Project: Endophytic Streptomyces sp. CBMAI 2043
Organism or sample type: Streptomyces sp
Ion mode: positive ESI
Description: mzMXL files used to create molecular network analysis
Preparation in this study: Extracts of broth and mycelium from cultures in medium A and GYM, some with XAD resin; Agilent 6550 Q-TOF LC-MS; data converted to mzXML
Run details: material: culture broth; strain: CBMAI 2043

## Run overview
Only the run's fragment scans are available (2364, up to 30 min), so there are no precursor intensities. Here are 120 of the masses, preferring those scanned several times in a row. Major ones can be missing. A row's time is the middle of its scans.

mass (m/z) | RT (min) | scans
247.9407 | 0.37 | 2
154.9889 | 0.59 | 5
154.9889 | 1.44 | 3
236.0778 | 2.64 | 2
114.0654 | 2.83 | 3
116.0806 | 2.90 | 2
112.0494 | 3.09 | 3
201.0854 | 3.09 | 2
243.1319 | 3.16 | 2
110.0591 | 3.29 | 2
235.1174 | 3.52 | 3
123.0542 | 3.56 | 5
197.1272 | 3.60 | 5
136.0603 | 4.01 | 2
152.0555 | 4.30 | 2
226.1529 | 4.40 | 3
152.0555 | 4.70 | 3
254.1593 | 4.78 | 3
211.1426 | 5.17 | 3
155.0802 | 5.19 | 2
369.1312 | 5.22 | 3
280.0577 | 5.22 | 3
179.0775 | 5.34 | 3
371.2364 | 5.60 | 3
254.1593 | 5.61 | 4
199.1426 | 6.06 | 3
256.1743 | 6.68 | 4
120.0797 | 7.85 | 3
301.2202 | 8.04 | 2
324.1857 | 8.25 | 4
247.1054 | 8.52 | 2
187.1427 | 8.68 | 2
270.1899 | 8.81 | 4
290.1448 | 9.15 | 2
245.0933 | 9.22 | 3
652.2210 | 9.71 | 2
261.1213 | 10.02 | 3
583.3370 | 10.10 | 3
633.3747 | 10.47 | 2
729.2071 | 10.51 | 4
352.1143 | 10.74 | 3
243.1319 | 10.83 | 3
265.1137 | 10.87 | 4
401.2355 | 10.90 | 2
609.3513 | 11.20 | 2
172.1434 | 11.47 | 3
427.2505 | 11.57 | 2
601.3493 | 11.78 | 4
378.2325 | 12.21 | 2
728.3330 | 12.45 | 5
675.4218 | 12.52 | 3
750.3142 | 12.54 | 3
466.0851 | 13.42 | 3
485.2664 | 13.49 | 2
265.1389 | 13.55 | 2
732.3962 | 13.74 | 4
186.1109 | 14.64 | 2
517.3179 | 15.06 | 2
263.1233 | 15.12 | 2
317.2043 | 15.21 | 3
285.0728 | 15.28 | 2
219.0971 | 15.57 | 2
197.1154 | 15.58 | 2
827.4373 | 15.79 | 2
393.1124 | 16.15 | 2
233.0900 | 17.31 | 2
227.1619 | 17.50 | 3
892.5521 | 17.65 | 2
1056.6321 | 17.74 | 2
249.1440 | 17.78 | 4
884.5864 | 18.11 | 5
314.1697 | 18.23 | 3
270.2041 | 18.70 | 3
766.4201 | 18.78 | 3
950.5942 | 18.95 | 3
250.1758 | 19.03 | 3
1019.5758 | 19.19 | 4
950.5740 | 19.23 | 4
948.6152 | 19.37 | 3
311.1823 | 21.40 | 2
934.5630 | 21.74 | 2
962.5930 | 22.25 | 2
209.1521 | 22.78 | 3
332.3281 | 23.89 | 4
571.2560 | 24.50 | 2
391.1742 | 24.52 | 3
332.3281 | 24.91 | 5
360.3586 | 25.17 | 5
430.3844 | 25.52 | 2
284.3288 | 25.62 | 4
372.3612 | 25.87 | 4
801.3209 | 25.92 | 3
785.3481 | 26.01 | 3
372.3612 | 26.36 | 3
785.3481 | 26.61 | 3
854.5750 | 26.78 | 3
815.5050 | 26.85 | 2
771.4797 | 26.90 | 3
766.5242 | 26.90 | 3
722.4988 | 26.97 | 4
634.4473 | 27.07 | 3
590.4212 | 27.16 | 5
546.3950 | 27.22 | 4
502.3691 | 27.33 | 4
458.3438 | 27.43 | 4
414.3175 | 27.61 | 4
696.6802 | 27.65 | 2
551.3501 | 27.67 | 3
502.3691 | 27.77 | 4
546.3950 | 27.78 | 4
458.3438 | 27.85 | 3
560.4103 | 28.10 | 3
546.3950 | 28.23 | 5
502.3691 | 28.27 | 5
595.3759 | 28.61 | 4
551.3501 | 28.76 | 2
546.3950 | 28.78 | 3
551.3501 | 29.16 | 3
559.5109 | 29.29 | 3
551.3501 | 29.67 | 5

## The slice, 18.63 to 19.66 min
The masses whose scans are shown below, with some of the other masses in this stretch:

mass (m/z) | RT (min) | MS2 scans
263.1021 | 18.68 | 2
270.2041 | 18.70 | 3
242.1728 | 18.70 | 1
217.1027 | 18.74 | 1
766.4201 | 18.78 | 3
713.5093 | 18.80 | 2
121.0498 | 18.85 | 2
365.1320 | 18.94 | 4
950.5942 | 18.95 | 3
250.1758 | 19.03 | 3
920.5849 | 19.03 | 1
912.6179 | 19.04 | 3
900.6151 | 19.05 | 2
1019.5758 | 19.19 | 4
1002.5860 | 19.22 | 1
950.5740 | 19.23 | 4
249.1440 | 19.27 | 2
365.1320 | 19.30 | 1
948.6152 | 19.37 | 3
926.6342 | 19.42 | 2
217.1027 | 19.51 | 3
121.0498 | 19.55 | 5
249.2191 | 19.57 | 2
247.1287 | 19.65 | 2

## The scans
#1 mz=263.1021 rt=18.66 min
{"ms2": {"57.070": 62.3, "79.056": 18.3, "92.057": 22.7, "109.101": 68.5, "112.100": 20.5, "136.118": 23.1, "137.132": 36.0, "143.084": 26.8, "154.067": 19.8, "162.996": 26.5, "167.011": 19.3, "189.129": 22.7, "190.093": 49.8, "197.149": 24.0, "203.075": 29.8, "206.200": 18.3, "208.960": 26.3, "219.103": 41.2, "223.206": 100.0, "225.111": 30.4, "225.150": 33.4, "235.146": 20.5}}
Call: Small ions: 137.132 C10H17+, 109.101 C8H13+, 57.070 C4H9+. No confident formula. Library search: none.

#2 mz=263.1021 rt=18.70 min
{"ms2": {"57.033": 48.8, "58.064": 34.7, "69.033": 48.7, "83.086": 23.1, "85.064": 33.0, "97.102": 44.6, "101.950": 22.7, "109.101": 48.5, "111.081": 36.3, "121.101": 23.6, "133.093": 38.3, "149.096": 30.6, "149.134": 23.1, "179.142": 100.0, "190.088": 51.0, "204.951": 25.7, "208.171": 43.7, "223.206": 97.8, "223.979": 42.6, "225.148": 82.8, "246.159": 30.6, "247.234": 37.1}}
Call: Best ion formula, uncertain: C16H16NaO2+. This scan alone may not settle the call. Much of the strong signal is not assigned to this ion.

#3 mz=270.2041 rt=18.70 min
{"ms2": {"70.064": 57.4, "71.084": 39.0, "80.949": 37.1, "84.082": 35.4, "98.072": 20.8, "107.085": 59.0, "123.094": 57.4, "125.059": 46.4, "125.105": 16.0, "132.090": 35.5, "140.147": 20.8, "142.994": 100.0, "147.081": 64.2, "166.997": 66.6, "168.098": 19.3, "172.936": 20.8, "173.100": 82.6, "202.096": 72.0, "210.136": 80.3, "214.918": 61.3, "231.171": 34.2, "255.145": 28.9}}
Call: Best ion formula, uncertain: C15H28NO3+. This scan alone may not settle the call. Much of the strong signal is not assigned to this ion.

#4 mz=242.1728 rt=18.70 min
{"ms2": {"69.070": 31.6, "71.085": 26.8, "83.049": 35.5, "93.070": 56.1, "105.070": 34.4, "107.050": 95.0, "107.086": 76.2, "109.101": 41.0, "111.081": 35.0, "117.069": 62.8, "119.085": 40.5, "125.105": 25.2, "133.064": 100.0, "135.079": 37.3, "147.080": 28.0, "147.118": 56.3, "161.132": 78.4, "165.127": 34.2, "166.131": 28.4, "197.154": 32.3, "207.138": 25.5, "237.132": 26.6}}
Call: The ion is C13H24NO3+. Confidence 0.98.
Assigned peaks:
- 69.070 C5H9+
- 71.085 C5H11+
- 83.049 C5H7O+
- 93.070 C7H9+
- 105.070 C8H9+
- 107.050 C7H7O+
- 107.086 C8H11+
- 109.101 C8H13+
- 111.081 C7H11O+
- 119.085 C9H11+
- 133.064 C9H9O+
- 165.127 C11H17O+ (C2H7NO2 lost)
- 197.154 C12H21O2+ (CH3NO lost)
- 207.138 C13H19O2+ (H2O + NH3 lost)

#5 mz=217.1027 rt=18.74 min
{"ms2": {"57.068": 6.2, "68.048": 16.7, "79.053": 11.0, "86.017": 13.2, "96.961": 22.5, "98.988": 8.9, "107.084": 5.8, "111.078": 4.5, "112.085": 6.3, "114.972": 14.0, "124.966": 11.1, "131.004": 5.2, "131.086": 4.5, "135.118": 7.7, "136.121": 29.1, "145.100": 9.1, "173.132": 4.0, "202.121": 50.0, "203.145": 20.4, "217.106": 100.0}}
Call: No confident formula. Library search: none.

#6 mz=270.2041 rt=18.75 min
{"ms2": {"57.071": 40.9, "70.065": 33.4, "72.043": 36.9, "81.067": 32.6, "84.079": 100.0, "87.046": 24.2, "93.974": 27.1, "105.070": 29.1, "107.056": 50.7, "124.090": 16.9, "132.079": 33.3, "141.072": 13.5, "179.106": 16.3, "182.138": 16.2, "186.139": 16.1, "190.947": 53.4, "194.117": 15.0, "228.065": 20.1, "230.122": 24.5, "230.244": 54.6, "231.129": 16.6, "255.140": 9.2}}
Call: Best ion formula, uncertain: C15H28NO3+. This scan alone may not settle the call. Much of the strong signal is not assigned to this ion.

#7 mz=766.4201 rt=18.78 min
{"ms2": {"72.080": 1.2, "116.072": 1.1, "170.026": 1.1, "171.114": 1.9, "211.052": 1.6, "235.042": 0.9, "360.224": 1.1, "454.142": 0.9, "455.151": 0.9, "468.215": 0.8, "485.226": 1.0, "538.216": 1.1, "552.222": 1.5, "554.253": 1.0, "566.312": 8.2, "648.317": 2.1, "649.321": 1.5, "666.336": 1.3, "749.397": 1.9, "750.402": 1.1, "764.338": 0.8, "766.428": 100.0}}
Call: Small ions: 72.080 C4H10N+. No confident formula. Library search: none.

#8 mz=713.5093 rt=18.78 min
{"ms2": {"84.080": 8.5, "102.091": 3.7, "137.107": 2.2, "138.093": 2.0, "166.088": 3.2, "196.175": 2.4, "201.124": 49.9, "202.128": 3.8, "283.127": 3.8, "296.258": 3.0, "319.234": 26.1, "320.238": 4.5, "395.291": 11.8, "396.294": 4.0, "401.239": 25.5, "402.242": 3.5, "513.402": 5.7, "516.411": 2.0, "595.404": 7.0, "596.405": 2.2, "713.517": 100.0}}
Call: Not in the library, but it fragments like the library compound (CCCCCCCCCCCCCC(=O)N(O)CCCCCNC(=O)CCC(=O)N(O)CCCCCNC(=O)CCC(=O)N(O)CCCCCN) offset by -16.0313 = -CH4. Likely C36H68N6O8, observed as [M+H]+. The link is tentative.
Assigned peaks:
- 201.124 C9H17N2O3+
- 401.239 C18H33N4O6+
- 513.402 C27H53N4O5+
- 713.517 C36H69N6O8+ precursor

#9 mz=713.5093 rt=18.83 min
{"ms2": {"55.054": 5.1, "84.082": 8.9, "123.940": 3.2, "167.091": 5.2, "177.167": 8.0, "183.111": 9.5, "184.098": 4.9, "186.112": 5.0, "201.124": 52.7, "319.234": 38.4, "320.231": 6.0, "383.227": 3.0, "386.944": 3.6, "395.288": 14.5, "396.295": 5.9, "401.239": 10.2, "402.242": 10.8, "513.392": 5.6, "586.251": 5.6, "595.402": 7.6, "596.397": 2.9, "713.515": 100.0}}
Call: Small ions: 55.054 C4H7+. No confident formula. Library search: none.

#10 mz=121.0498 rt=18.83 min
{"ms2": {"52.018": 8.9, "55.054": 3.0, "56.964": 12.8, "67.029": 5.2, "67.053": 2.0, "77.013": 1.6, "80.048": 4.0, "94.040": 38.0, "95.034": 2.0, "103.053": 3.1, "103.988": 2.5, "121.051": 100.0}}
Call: [M+H]+ of C5H4N4; best candidate, uncertain: Purine, c1ncc2nc[nH]c2n1. Confidence 0.68.
Ranked candidates for C5H4N4 [M+H]+:
- Purine, c1ncc2nc[nH]c2n1 68%
- 2,4,7,8-tetrazabicyclo[4.2.1]nona-1(8),2,4,6(9)-tetraene, C1=NC=Nc2cc1[nH]n2 3%
- not listed 29%
Assigned peaks:
- 52.018 C3H2N+ (C2H3N3 lost)
- 67.029 C3H3N2+ (C2H2N2 lost)
- 77.013 C4HN2+ (CH4N2 lost)
- 94.040 C4H4N3+ (HCN lost)
- 121.051 C5H5N4+ precursor

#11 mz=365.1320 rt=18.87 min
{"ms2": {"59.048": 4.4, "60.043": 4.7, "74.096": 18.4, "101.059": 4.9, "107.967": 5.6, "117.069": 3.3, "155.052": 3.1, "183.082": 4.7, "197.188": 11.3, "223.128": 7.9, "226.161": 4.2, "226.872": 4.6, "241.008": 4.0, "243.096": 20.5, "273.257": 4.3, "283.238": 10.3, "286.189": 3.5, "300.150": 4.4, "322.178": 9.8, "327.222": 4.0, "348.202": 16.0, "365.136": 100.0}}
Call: Small ions: 74.096 C4H12N+. No confident formula. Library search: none.

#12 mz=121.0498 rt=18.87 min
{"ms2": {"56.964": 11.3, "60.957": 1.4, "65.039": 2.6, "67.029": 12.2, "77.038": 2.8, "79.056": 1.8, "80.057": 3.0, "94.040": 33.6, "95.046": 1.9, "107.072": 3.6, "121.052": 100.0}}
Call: [M+H]+ of C5H4N4; best candidate, uncertain: Purine, c1ncc2nc[nH]c2n1. Confidence 0.69.
Ranked candidates for C5H4N4 [M+H]+:
- Purine, c1ncc2nc[nH]c2n1 69%
- 2,4,7,8-tetrazabicyclo[4.2.1]nona-1(8),2,4,6(9)-tetraene, C1=NC=Nc2cc1[nH]n2 3%
- not listed 28%
Assigned peaks:
- 67.029 C3H3N2+ (C2H2N2 lost)
- 94.040 C4H4N3+ (HCN lost)
- 121.052 C5H5N4+ precursor

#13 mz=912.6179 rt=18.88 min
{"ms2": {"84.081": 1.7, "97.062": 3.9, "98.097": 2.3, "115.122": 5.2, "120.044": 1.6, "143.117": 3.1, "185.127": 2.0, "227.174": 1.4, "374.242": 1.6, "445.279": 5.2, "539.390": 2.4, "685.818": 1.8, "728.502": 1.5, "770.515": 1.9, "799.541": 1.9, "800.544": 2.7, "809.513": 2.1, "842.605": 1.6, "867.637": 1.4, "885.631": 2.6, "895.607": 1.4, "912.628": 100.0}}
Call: Small ions: 98.097 C6H12N+, 84.081 C5H10N+. Often a marker: 84.081 (lysine or pipecolate immonium); isomers are possible. No confident formula. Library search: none.

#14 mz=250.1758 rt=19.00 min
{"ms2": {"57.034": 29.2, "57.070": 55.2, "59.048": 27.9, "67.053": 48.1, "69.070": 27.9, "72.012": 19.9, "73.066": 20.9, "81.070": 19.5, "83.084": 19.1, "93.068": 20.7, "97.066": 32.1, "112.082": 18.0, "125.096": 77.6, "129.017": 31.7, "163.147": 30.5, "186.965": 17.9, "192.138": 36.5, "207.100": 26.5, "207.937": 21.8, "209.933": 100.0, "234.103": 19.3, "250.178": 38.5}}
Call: The ion is C13H25NNaO2+. This ion alone may not settle the call.

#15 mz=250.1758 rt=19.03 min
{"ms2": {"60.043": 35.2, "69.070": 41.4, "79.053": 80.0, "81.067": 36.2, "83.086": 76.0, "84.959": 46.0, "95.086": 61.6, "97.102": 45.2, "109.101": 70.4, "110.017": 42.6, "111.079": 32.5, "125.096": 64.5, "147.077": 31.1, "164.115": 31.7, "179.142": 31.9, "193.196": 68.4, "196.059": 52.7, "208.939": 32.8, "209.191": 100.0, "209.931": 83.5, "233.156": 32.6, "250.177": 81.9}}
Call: The ion is C13H25NNaO2+. This ion alone may not settle the call.

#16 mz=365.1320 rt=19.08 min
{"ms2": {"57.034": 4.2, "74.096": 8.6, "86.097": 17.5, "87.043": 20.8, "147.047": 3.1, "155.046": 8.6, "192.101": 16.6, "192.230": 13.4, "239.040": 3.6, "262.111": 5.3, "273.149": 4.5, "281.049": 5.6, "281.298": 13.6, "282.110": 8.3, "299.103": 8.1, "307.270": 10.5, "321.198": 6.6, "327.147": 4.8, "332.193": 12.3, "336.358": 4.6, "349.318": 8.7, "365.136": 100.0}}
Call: Small ions: 86.097 C5H12N+, 74.096 C4H12N+, 57.034 C3H5O+. Often a marker: 86.097 (leucine or isoleucine immonium); isomers are possible. No confident formula. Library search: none.

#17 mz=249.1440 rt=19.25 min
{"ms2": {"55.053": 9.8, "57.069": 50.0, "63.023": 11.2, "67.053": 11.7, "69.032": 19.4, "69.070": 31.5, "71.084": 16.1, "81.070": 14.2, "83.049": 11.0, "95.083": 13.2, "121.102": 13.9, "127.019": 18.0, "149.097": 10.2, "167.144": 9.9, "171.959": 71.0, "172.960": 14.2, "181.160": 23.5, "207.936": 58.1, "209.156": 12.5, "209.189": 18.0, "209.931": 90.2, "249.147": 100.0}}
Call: The ion is C13H22NaO3+. This ion alone may not settle the call.

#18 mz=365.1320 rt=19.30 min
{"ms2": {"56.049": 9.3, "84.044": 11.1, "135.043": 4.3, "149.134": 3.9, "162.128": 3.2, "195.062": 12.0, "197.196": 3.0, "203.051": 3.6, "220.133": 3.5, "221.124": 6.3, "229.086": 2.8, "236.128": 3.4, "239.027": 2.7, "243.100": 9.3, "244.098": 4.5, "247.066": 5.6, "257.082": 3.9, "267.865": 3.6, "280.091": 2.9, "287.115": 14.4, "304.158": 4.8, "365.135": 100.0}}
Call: Best ion formula, uncertain: C20H22NaO5+. This scan alone may not settle the call.

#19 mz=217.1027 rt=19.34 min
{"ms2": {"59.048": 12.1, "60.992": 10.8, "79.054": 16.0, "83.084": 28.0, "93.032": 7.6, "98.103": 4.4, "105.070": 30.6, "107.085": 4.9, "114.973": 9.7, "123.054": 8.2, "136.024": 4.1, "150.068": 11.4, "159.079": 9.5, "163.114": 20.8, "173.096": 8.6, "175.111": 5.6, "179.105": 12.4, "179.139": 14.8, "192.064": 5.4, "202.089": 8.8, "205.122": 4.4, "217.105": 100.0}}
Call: Small ions: 107.085 C8H11+, 79.054 C6H7+. No confident formula. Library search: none.

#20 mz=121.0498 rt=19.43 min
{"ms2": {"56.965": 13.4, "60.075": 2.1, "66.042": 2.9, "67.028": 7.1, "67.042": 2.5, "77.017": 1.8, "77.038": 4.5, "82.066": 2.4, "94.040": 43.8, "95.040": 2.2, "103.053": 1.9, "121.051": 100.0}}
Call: [M+H]+ of C5H4N4; best candidate, uncertain: Purine, c1ncc2nc[nH]c2n1. This scan alone may not settle the call. Confidence 0.67.
Ranked candidates for C5H4N4 [M+H]+:
- Purine, c1ncc2nc[nH]c2n1 67%
- 2-(1H-azirin-2-yl)-1,3,5-triazine, C1=C(c2ncncn2)N1 5%
- 1H-pyrrolo[2,3-d]imidazol-5-imine, N=C1C=c2[nH]cnc2=N1 5%
- 2,4,7,8-tetrazabicyclo[4.2.1]nona-1(8),2,4,6(9)-tetraene, C1=NC=Nc2cc1[nH]n2 3%
- not listed 20%
Assigned peaks:
- 67.028 C3H3N2+ (C2H2N2 lost)
- 94.040 C4H4N3+ (HCN lost)
- 121.051 C5H5N4+ precursor

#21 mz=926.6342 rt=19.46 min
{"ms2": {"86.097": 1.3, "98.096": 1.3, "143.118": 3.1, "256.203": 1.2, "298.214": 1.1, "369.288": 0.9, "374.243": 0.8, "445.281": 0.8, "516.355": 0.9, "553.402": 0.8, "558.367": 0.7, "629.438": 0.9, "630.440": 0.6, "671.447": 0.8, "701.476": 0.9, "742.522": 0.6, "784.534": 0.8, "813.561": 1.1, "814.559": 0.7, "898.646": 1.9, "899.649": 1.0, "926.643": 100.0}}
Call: Neutral losses: CO to 898.646. Small ions: 86.097 C5H12N+. Often a marker: 86.097 (leucine or isoleucine immonium); isomers are possible. No confident formula. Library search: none.

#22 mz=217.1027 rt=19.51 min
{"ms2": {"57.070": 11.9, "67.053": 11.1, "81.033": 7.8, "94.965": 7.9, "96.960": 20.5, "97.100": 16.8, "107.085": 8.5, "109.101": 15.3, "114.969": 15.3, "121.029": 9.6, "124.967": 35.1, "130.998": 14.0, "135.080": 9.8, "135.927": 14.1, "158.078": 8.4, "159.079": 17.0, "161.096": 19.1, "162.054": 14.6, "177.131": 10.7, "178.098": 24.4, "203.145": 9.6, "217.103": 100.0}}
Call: Small ions: 107.085 C8H11+, 67.053 C5H7+. No confident formula. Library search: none.

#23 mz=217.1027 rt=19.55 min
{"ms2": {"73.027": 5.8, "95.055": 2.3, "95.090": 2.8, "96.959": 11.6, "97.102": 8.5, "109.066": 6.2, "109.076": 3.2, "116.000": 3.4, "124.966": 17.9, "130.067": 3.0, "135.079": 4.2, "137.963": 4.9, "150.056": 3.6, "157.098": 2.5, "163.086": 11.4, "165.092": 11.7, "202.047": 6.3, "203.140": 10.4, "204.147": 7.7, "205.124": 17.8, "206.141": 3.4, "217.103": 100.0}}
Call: Small ions: 157.098 C7H13N2O2+, 97.102 C7H13+. No confident formula. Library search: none.

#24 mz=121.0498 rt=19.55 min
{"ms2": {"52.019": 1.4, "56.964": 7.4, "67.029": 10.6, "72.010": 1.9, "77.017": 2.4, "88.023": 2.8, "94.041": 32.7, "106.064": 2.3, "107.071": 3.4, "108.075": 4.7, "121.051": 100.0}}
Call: Likely Purine, c1ncc2nc[nH]c2n1 (C5H4N4, [M+H]+). This scan alone may not settle the call. Confidence 0.80.
Ranked candidates for C5H4N4 [M+H]+:
- Purine, c1ncc2nc[nH]c2n1 80%
- not listed 20%
Assigned peaks:
- 67.029 C3H3N2+ (C2H2N2 lost)
- 94.041 C4H4N3+ (HCN lost)
- 121.051 C5H5N4+ precursor

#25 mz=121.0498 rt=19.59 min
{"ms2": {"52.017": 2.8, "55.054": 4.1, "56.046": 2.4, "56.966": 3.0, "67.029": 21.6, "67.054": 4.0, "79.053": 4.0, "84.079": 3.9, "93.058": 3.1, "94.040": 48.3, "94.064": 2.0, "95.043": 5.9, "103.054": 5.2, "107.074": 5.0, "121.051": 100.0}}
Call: Likely Purine, c1ncc2nc[nH]c2n1 (C5H4N4, [M+H]+). This scan alone may not settle the call. Confidence 0.80.
Ranked candidates for C5H4N4 [M+H]+:
- Purine, c1ncc2nc[nH]c2n1 80%
- not listed 20%
Assigned peaks:
- 67.029 C3H3N2+ (C2H2N2 lost)
- 94.040 C4H4N3+ (HCN lost)
- 121.051 C5H5N4+ precursor

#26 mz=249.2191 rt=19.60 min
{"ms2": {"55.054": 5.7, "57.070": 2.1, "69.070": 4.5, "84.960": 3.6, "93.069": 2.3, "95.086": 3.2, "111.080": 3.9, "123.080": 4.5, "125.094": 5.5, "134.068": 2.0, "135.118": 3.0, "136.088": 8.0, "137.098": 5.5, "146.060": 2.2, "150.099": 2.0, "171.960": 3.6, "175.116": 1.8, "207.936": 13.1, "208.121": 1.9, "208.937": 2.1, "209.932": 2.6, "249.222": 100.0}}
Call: Best ion formula, uncertain: C17H29O+.

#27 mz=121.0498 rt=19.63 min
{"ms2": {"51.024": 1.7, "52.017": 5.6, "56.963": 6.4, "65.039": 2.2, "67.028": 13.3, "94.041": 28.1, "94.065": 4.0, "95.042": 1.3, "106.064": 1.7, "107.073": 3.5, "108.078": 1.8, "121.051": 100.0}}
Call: [M+H]+ of C5H4N4; best candidate, uncertain: Purine, c1ncc2nc[nH]c2n1. Confidence 0.69.
Ranked candidates for C5H4N4 [M+H]+:
- Purine, c1ncc2nc[nH]c2n1 69%
- 2,4,7,8-tetrazabicyclo[4.2.1]nona-1(8),2,4,6(9)-tetraene, C1=NC=Nc2cc1[nH]n2 3%
- not listed 28%
Assigned peaks:
- 52.017 C3H2N+ (C2H3N3 lost)
- 67.028 C3H3N2+ (C2H2N2 lost)
- 94.041 C4H4N3+ (HCN lost)
- 121.051 C5H5N4+ precursor

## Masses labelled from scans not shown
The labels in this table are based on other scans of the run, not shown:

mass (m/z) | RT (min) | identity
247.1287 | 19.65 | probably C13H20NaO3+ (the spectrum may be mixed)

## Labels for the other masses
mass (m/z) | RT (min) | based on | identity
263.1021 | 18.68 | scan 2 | tentatively C16H16NaO2+ (the spectrum may be mixed)
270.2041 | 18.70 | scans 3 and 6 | tentatively C15H28NO3+ (the spectrum may be mixed)
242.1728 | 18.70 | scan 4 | C13H24NO3+
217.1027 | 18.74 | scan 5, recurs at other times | unknown (perhaps background, or a peak's tail)
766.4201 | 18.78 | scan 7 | unknown
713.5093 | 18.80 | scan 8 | probably C36H68N6O8 [M+H]+
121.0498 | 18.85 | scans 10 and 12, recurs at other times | tentatively Purine, C5H4N4 [M+H]+ (perhaps background, or a peak's tail)
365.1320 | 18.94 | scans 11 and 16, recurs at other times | unknown (perhaps background, or a peak's tail)
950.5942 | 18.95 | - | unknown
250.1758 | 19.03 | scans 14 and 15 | probably C13H25NNaO2+
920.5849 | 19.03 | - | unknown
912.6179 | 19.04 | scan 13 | unknown
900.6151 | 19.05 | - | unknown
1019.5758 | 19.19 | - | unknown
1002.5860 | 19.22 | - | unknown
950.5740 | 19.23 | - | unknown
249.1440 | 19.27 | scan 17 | probably C13H22NaO3+
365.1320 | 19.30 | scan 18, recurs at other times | tentatively C20H22NaO5+ (perhaps background, or a peak's tail)
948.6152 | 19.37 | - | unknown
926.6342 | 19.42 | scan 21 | unknown
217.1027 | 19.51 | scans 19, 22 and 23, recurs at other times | unknown (perhaps background, or a peak's tail)
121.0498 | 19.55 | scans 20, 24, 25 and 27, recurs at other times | likely Purine, C5H4N4 [M+H]+ (perhaps background, or a peak's tail)
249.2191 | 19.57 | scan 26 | tentatively C17H29O+